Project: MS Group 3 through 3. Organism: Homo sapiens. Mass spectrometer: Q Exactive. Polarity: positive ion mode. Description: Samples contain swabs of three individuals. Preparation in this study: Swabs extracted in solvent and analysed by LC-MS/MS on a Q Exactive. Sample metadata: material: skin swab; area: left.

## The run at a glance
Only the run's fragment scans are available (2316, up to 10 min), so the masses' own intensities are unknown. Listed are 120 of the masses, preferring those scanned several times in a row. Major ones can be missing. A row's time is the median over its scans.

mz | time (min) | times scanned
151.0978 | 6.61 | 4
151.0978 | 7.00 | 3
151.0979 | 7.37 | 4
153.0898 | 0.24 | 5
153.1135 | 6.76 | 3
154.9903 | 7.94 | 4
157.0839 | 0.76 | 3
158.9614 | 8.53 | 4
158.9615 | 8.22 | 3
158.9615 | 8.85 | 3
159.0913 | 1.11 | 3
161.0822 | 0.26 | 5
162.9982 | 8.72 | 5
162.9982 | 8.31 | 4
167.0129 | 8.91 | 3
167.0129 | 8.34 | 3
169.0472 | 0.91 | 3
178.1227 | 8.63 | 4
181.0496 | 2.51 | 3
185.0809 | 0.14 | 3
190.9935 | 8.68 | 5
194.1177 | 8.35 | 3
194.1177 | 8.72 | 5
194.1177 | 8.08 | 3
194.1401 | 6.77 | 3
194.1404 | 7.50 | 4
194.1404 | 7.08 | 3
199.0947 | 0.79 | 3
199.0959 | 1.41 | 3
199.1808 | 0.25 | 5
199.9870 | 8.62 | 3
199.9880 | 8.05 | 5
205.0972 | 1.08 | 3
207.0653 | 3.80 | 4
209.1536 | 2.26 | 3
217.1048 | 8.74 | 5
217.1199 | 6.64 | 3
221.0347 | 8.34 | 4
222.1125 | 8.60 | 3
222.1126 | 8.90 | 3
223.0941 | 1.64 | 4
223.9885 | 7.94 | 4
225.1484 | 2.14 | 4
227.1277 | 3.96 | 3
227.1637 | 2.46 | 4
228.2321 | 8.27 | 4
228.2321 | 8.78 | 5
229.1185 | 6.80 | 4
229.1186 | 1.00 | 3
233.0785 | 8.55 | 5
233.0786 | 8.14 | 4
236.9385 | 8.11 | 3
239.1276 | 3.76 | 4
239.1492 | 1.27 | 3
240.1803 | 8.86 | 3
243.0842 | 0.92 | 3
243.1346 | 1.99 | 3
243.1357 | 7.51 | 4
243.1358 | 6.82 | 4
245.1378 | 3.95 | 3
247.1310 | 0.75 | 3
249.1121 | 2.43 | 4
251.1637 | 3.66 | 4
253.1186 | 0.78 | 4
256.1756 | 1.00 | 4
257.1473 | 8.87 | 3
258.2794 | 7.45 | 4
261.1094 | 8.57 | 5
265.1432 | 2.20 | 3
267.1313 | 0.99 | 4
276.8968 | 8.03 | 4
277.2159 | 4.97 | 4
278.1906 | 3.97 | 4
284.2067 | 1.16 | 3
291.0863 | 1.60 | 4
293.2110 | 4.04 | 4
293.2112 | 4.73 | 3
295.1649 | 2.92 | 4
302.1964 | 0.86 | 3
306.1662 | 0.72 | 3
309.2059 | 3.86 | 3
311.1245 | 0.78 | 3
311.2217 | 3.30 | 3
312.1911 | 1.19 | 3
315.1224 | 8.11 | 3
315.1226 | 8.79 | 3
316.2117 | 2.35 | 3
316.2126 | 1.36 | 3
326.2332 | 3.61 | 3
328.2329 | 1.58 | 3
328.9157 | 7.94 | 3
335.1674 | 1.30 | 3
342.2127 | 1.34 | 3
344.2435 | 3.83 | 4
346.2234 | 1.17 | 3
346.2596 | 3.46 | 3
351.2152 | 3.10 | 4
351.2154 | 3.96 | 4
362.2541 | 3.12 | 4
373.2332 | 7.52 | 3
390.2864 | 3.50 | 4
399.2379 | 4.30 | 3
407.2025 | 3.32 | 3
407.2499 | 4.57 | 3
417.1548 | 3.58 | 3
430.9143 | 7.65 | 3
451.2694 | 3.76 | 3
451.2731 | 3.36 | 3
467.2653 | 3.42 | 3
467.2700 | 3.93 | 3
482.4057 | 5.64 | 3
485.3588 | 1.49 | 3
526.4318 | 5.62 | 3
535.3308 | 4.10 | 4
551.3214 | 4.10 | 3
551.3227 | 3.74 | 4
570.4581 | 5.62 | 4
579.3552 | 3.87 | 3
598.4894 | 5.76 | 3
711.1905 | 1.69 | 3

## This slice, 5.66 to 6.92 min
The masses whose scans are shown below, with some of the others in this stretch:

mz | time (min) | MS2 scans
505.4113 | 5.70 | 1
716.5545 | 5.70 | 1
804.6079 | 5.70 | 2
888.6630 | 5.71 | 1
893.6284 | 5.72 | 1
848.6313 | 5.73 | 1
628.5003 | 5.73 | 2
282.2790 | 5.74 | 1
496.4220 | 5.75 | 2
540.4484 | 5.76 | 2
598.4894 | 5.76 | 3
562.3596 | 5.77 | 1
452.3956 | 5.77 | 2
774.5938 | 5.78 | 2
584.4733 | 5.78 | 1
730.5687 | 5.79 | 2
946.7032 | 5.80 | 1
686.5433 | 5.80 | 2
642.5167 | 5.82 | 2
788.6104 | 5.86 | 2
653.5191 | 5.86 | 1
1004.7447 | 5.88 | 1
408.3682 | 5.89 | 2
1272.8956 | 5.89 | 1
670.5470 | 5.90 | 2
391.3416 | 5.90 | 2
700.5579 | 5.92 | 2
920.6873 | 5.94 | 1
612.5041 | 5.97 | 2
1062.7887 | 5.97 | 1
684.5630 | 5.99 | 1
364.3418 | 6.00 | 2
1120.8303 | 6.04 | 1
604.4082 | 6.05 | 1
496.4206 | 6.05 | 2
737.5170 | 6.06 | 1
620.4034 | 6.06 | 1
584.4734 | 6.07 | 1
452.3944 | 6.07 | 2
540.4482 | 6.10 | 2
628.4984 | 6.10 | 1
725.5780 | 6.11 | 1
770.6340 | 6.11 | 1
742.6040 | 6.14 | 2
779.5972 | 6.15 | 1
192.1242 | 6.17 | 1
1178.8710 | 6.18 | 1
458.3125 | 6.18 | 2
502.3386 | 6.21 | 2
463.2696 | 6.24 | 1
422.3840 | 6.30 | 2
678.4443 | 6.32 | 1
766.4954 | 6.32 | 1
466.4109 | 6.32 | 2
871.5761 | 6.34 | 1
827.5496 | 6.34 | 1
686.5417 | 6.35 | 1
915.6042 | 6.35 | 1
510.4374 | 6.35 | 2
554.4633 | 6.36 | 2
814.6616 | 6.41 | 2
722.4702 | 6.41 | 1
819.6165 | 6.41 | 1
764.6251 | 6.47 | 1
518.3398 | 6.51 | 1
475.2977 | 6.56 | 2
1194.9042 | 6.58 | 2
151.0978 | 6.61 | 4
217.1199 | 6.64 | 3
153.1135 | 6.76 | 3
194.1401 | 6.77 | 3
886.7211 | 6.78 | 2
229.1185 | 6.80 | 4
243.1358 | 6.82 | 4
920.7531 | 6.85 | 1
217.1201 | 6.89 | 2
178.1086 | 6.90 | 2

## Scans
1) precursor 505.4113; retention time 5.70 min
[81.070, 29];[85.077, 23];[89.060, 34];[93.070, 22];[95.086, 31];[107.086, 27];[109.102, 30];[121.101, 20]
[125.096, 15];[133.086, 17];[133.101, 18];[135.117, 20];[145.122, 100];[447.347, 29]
Best ion formula, uncertain: C28H57O7+. Another ion of the same compound would help confirm this.
Peak formulas, by exact mass:
81.070: C6H9+
93.070: C7H9+
95.086: C7H11+
107.086: C8H11+
109.102: C8H13+
121.101: C9H13+
125.096: C8H13O+
133.101: C10H13+
135.117: C10H15+
145.122: C8H17O2+

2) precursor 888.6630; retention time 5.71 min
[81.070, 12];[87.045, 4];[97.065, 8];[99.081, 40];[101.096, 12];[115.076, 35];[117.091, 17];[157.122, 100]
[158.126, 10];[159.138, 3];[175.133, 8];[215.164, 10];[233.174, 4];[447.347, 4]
Fragments with one fitting formula: 117.091 C6H13O2+, 115.076 C6H11O2+, 101.096 C6H13O+, 99.081 C6H11O+, 97.065 C6H9O+, 81.070 C6H9+.

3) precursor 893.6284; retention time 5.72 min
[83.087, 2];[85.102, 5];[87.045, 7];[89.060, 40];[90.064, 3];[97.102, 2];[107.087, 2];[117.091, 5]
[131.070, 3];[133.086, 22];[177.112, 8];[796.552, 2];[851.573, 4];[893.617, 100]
Fragments with one fitting formula: 117.091 C6H13O2+, 89.060 C4H9O2+, 87.045 C4H7O2+, 85.102 C6H13+. Often a marker: 89.060 (polyethylene glycol unit); isomers are possible.

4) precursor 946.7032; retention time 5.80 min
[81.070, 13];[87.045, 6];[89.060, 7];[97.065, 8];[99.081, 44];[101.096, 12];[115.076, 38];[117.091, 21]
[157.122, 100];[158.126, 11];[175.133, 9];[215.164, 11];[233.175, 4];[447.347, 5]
Best ion formula, uncertain: C48H100NO16+.
Peak formulas, by exact mass:
81.070: C6H9+
87.045: C4H7O2+
89.060: C4H9O2+
97.065: C6H9O+
99.081: C6H11O+
101.096: C6H13O+
115.076: C6H11O2+
117.091: C6H13O2+
157.122: C9H17O2+
175.133: C9H19O3+
215.164: C12H23O3+
233.175: C12H25O4+
447.347: C28H47O4+
Structure candidates for C48H96O16 [M+NH4]+, most likely first:
C=CCOCC(C)OCC(C)OCC(C)OCC(C)OCC(C)OCC(C)OCC(C)OCC(C)OCC(C)OCC(C)OCC(C)OCC(C)OCC(C)OCC(C)OCC(C)O (in silico) 0.10
C=CCOC(C)COC(C)COC(C)COC(C)COC(C)COC(C)COC(C)COC(C)COC(C)COC(C)COC(C)COC(C)COC(C)COC(C)COC(C)CO (in silico) 0.04
something else 0.86

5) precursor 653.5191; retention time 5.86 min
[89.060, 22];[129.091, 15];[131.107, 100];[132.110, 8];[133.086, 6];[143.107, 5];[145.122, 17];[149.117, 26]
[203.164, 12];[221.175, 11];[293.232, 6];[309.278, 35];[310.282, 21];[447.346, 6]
Fragments with one fitting formula: 149.117 C7H17O3+, 133.086 C6H13O3+, 131.107 C7H15O2+, 129.091 C7H13O2+, 89.060 C4H9O2+. Often a marker: 89.060 (polyethylene glycol unit); isomers are possible. Candidate ion formulas, none certain: C35H73O10+, score 0.37.

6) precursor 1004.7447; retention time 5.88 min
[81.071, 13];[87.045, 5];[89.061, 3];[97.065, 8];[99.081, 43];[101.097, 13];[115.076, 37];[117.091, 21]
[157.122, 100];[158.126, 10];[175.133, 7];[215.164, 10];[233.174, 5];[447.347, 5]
Fragments with one fitting formula: 117.091 C6H13O2+, 115.076 C6H11O2+, 101.097 C6H13O+, 99.081 C6H11O+, 97.065 C6H9O+, 87.045 C4H7O2+, 81.071 C6H9+.

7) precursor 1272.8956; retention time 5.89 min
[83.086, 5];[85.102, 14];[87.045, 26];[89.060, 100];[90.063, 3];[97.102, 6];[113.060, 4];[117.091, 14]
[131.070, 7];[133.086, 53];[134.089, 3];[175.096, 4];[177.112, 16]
[M+NH4]+ of C62H126O24; a weak lead is CCCCCCCCCCCCCCCCOCCOCCOCCOCCOCCOCCOCCOCCOCCOCCOCCOCCOCCOCCOCCOCCOCCOCCOCCOCCOCCOCCOCCO or something close to it.
Peak formulas, by exact mass:
83.086: C6H11+
85.102: C6H13+
87.045: C4H7O2+
89.060: C4H9O2+
97.102: C7H13+
117.091: C6H13O2+
131.070: C6H11O3+
133.086: C6H13O3+
177.112: C8H17O4+
Structure candidates for C62H126O24 [M+NH4]+, most likely first:
CCCCCCCCCCCCCCCCOCCOCCOCCOCCOCCOCCOCCOCCOCCOCCOCCOCCOCCOCCOCCOCCOCCOCCOCCOCCOCCOCCOCCO 0.34
something else 0.66

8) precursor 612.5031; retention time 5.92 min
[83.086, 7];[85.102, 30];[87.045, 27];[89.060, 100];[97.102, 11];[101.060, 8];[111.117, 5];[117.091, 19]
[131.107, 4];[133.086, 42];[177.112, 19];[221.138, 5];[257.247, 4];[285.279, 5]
Likely formula C32H66O9 ([M+NH4]+, ion C32H70NO9+).
Peak formulas, by exact mass:
83.086: C6H11+
85.102: C6H13+
87.045: C4H7O2+
97.102: C7H13+
101.060: C5H9O2+
111.117: C8H15+
117.091: C6H13O2+
131.107: C7H15O2+
285.279: C18H37O2+
Structure candidates for C32H66O9 [M+NH4]+, most likely first:
CCCCCCCCCCCCCOCCOCCOCCOCCOCCOCCOCCOCCOC(C)C 0.20
CCCCCCCCCCCCCOCC(C)OCC(C)OCC(C)OCCOCCOCCOCCOCCO 0.18
something else 0.62

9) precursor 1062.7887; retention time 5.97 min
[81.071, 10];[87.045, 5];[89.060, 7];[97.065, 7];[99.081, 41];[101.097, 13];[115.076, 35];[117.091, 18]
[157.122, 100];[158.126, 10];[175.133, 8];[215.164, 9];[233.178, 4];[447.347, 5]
Fragments with one fitting formula: 117.091 C6H13O2+, 115.076 C6H11O2+, 101.097 C6H13O+, 99.081 C6H11O+, 97.065 C6H9O+, 89.060 C4H9O2+, 87.045 C4H7O2+, 81.071 C6H9+.

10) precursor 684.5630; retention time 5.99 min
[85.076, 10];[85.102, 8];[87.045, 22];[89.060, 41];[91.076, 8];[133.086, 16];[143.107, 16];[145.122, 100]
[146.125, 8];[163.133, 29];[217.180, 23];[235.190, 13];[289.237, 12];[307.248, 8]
Best ion formula, uncertain: C36H78NO10+.
Peak formulas, by exact mass:
85.102: C6H13+
87.045: C4H7O2+
91.076: C4H11O2+
143.107: C8H15O2+
145.122: C8H17O2+
163.133: C8H19O3+
217.180: C12H25O3+
235.190: C12H27O4+
289.237: C16H33O4+
307.248: C16H35O5+
Structure candidates for C36H74O10 [M+NH4]+, most likely first:
OCCCCOCCCCOCCCCOCCCCOCCCCOCCCCOCCCCOCCCCOCCCCO 0.22
something else 0.78

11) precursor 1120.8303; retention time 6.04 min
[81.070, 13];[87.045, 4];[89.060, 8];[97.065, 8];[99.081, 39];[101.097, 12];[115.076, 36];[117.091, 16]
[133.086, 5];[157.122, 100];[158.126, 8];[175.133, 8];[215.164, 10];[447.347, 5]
Fragments with one fitting formula: 117.091 C6H13O2+, 115.076 C6H11O2+, 101.097 C6H13O+, 99.081 C6H11O+, 97.065 C6H9O+, 89.060 C4H9O2+, 81.070 C6H9+.

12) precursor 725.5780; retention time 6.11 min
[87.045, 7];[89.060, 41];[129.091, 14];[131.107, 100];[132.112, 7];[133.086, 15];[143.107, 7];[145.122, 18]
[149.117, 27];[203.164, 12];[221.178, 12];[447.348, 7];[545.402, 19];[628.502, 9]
Best ion formula, uncertain: C39H81O11+. Another ion of the same compound would help confirm this.
Peak formulas, by exact mass:
87.045: C4H7O2+
129.091: C7H13O2+
131.107: C7H15O2+
143.107: C8H15O2+
145.122: C8H17O2+
149.117: C7H17O3+
203.164: C11H23O3+

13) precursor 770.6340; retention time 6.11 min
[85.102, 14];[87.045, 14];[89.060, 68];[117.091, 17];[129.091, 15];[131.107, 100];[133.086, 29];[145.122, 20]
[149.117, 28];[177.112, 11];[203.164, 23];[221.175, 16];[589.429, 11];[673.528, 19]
Fragments with one fitting formula: 149.117 C7H17O3+, 117.091 C6H13O2+, 89.060 C4H9O2+, 87.045 C4H7O2+, 85.102 C6H13+. Often a marker: 89.060 (polyethylene glycol unit); isomers are possible.

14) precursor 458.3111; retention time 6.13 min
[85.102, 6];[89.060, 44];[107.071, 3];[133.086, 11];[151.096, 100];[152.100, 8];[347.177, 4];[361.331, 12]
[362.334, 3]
Candidate ion formulas, none certain: C24H44NO7+, score 0.64. Under C24H44NO7+: assigned product ions: 151.096 C6H15O4+, 85.102 C6H13+.

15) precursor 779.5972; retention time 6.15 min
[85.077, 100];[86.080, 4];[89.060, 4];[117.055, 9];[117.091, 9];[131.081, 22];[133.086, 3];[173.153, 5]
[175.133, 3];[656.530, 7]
Fragments with one fitting formula: 131.081 C5H11N2O2+, 117.091 C6H13O2+, 117.055 C5H9O3+, 85.077 C4H9N2+.

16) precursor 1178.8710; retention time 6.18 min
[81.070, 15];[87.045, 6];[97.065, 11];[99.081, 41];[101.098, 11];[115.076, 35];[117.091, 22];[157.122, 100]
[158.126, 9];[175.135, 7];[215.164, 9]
Fragments with one fitting formula: 117.091 C6H13O2+, 115.076 C6H11O2+, 99.081 C6H11O+, 97.065 C6H9O+, 81.070 C6H9+.

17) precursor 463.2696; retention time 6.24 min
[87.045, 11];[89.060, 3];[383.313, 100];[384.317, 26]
[M+Na]+ of C21H44O7S; a weak lead is 2-[2-(2-pentadecoxyethoxy)ethoxy]ethyl hydrogen sulfate, CCCCCCCCCCCCCCCOCCOCCOCCOS(=O)(=O)O or something close to it. Likely class: Organic sulfuric acids and derivatives.
Peak formulas, by exact mass:
87.045: C4H7O2+
383.313: C21H44NaO4+ (loss of SO3)

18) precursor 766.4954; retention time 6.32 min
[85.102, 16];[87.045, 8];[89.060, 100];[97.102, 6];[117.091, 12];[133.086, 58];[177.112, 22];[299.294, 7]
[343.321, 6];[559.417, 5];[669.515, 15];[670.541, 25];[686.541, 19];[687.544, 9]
Mass differences fit SO3 to 686.541. Fragments with one fitting formula: 117.091 C6H13O2+, 97.102 C7H13+, 89.060 C4H9O2+, 87.045 C4H7O2+, 85.102 C6H13+. Often a marker: 89.060 (polyethylene glycol unit); isomers are possible.

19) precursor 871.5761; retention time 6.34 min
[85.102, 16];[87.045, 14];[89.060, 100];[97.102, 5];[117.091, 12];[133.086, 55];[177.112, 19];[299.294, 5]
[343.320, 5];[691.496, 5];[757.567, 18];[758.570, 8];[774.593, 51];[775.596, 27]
Fragments with one fitting formula: 117.091 C6H13O2+, 97.102 C7H13+, 89.060 C4H9O2+, 87.045 C4H7O2+, 85.102 C6H13+. Often a marker: 89.060 (polyethylene glycol unit); isomers are possible.

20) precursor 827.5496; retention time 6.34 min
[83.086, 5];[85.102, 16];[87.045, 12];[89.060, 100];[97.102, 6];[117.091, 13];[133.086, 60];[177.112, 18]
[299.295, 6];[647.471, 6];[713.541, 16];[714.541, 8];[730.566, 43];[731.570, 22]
Fragments with one fitting formula: 117.091 C6H13O2+, 97.102 C7H13+, 89.060 C4H9O2+, 87.045 C4H7O2+, 85.102 C6H13+, 83.086 C6H11+. Often a marker: 89.060 (polyethylene glycol unit); isomers are possible.

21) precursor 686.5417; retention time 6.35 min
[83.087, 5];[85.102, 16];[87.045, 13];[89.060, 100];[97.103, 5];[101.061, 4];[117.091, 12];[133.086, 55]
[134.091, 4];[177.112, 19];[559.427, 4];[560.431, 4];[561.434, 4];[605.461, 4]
[M+NH4]+ of C35H72O11; a weak lead is CCCCCCCCCCCCCCCOCCOCCOCCOCCOCCOCCOCCOCCOCCOCCO or something close to it. Likely class: Organooxygen compounds.
Peak formulas, by exact mass:
85.102: C6H13+
87.045: C4H7O2+
89.060: C4H9O2+
117.091: C6H13O2+
133.086: C6H13O3+
177.112: C8H17O4+
Structure candidates for C35H72O11 [M+NH4]+, most likely first:
CCCCCCCCCCCCCCCOCCOCCOCCOCCOCCOCCOCCOCCOCCOCCO 0.37
something else 0.63

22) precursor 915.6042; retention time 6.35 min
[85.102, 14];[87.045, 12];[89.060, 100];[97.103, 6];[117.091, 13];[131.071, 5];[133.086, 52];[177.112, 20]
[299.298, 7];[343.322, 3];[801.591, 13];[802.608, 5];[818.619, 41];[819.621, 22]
Fragments with one fitting formula: 117.091 C6H13O2+, 89.060 C4H9O2+, 87.045 C4H7O2+, 85.102 C6H13+. Often a marker: 89.060 (polyethylene glycol unit); isomers are possible.

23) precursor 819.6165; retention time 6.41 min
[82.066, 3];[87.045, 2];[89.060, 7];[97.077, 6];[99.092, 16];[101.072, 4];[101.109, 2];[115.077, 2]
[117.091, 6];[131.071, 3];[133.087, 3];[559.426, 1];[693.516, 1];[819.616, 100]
Best ion formula, uncertain: C43H88NaO12+. Another ion of the same compound would help confirm this.

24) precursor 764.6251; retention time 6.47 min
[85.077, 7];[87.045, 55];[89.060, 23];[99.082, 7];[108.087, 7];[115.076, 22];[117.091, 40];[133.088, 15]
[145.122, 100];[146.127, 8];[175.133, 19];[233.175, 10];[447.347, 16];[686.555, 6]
Fragments with one fitting formula: 117.091 C6H13O2+, 115.076 C6H11O2+, 89.060 C4H9O2+, 87.045 C4H7O2+. Often a marker: 89.060 (polyethylene glycol unit); isomers are possible.

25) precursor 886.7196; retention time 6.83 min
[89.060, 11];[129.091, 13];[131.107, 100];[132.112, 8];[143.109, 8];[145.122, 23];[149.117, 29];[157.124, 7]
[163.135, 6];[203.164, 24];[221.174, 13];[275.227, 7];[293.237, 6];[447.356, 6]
Fragments with one fitting formula: 149.117 C7H17O3+, 129.091 C7H13O2+, 89.060 C4H9O2+.

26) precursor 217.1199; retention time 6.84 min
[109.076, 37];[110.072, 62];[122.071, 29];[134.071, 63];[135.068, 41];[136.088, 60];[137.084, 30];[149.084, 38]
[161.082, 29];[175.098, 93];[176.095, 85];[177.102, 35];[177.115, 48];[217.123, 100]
Fragments with one fitting formula: 134.071 C7H8N3+, 122.071 C6H8N3+, 110.072 C5H8N3+, 109.076 C6H9N2+. Often a marker: 110.072 (histidine immonium); isomers are possible.

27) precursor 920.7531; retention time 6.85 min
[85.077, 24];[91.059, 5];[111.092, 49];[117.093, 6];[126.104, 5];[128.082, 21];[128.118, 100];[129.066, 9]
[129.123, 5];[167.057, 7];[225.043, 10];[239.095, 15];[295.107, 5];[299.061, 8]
Fragments with one fitting formula: 129.066 C5H9N2O2+, 128.118 C6H14N3+, 128.082 C5H10N3O+, 111.092 C6H11N2+, 85.077 C4H9N2+.

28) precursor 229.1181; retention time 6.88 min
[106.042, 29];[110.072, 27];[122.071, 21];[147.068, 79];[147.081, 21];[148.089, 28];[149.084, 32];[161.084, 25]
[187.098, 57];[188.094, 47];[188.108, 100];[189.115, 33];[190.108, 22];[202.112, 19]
Fragments with one fitting formula: 122.071 C6H8N3+, 110.072 C5H8N3+. Often a marker: 110.072 (histidine immonium); isomers are possible.

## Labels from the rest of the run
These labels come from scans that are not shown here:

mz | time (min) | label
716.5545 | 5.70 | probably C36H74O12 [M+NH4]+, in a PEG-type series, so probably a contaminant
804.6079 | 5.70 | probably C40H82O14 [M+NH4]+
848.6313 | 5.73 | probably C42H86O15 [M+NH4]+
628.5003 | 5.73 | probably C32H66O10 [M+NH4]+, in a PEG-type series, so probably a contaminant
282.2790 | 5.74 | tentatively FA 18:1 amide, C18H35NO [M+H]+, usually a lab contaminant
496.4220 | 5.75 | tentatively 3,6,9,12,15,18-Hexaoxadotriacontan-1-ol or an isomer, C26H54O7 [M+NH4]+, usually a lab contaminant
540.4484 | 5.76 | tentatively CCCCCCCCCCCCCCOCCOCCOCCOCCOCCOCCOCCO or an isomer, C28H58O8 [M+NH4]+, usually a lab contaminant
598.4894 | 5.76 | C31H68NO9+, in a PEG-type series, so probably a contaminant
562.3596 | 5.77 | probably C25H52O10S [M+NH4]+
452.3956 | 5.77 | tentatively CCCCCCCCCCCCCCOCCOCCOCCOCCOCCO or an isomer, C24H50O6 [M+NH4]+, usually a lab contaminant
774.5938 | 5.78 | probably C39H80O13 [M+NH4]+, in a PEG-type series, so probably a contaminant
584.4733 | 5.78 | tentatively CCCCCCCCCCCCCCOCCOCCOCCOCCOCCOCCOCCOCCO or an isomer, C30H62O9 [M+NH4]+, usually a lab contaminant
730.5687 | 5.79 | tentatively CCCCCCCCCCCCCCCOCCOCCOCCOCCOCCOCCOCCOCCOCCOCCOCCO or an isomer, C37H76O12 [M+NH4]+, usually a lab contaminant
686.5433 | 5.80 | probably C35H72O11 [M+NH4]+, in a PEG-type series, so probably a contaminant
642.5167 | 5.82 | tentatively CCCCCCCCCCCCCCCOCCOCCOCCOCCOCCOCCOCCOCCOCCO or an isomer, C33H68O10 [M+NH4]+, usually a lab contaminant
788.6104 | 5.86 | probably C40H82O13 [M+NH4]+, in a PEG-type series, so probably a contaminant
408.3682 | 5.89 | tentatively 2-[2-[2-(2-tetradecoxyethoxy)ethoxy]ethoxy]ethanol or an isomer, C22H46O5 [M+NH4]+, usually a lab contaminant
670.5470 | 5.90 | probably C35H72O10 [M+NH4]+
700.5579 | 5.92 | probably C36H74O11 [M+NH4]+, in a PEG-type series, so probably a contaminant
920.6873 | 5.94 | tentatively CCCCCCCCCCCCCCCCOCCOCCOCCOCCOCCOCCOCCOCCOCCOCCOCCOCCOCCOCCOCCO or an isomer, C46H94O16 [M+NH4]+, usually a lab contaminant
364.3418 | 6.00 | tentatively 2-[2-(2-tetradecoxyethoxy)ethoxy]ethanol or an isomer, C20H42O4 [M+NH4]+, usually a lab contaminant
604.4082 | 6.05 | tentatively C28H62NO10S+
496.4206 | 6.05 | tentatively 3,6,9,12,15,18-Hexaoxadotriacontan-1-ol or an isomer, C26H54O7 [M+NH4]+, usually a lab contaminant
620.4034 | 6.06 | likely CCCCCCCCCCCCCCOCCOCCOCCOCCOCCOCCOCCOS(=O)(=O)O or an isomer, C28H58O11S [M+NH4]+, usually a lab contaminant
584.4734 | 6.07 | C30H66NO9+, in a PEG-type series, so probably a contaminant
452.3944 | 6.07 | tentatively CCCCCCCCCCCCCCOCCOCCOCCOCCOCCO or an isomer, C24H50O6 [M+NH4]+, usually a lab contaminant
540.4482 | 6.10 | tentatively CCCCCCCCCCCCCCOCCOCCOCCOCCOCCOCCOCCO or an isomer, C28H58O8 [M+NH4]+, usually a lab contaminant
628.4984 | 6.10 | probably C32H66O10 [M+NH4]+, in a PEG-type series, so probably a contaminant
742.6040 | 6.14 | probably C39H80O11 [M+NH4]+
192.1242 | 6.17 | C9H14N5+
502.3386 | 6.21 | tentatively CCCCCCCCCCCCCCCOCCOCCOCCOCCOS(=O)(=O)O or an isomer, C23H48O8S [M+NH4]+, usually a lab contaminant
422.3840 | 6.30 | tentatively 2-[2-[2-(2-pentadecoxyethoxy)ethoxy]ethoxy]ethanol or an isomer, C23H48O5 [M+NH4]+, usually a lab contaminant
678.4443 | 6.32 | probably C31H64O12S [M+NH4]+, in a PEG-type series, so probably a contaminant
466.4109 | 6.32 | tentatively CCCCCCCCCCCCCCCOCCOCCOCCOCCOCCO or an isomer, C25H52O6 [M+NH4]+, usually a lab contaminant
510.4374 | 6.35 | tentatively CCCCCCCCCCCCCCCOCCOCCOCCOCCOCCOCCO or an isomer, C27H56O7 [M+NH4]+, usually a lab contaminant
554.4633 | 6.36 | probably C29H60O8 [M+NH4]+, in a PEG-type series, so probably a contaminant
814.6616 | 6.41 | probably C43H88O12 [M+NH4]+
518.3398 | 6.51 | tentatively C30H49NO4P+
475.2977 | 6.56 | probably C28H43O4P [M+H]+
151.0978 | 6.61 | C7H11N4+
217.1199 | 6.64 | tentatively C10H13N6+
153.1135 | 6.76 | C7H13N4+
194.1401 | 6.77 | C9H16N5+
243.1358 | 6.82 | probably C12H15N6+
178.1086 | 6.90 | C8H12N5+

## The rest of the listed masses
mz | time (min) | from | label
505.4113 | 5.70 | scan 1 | tentatively C28H57O7+
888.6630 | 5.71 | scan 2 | unknown
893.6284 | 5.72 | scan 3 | unknown
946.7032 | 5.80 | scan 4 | tentatively C48H100NO16+
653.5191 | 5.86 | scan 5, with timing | probably [M+H]+ of the molecule that gives 670.5470 (C35H72O10)
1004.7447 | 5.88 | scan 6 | unknown
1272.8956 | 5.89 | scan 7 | tentatively CCCCCCCCCCCCCCCCOCCOCCOCCOCCOCCOCCOCCOCCOCCOCCOCCOCCOCCOCCOCCOCCOCCOCCOCCOCCOCCOCCOCCO or an isomer, C62H126O24 [M+NH4]+, usually a lab contaminant
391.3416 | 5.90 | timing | probably [M+H]+ of the molecule that gives 408.3682 (C22H46O5), usually a lab contaminant
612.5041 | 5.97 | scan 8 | probably C32H66O9 [M+NH4]+
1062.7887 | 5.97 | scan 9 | unknown
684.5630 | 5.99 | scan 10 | tentatively C36H78NO10+
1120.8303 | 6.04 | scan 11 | unknown
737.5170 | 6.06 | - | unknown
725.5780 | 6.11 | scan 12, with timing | probably [M+H]+ of the molecule that gives 742.6040 (C39H80O11)
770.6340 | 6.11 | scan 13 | unknown
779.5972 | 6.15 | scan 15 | unknown
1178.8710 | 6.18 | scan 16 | unknown
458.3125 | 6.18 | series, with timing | probably [M+NH4]+ of the molecule that gives 463.2696 (C21H44O7S), usually a lab contaminant
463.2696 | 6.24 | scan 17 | tentatively 2-[2-(2-pentadecoxyethoxy)ethoxy]ethyl hydrogen sulfate or an isomer, C21H44O7S [M+Na]+, usually a lab contaminant
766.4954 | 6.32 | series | probably a PEG-type polymer or detergent, in a series with steps of C2H4O
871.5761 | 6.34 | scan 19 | unknown
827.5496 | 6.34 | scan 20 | unknown
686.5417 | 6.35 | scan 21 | tentatively CCCCCCCCCCCCCCCOCCOCCOCCOCCOCCOCCOCCOCCOCCOCCO or an isomer, C35H72O11 [M+NH4]+, usually a lab contaminant
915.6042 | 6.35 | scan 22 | unknown
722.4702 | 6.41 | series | probably a PEG-type polymer or detergent, in a series with steps of C2H4O
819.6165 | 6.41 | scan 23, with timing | probably [M+Na]+ of the molecule that gives 814.6616 (C43H88O12)
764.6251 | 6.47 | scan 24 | unknown
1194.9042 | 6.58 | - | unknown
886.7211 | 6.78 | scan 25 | unknown
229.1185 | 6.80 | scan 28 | unknown
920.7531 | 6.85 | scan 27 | unknown
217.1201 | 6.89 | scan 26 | unknown

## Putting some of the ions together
- At 5.89 min, 2 masses probably come from one molecule, tentatively 2-[2-[2-(2-tetradecoxyethoxy)ethoxy]ethoxy]ethanol or an isomer (C22H46O5), usually a lab contaminant: 408.3682 [M+NH4]+ and 391.3416 [M+H]+.
- At 5.90 min, 2 masses probably come from one molecule, C35H72O10: 670.5470 [M+NH4]+ and 653.5191 [M+H]+.
- At 6.14 min, 2 masses probably come from one molecule, C39H80O11: 742.6040 [M+NH4]+ and 725.5780 [M+H]+.
- At 6.24 min, 2 masses probably come from one molecule, tentatively 2-[2-(2-pentadecoxyethoxy)ethoxy]ethyl hydrogen sulfate or an isomer (C21H44O7S), usually a lab contaminant: 463.2696 [M+Na]+ and 458.3125 [M+NH4]+.
- At 6.41 min, 2 masses probably come from one molecule, C43H88O12: 814.6616 [M+NH4]+ and 819.6165 [M+Na]+.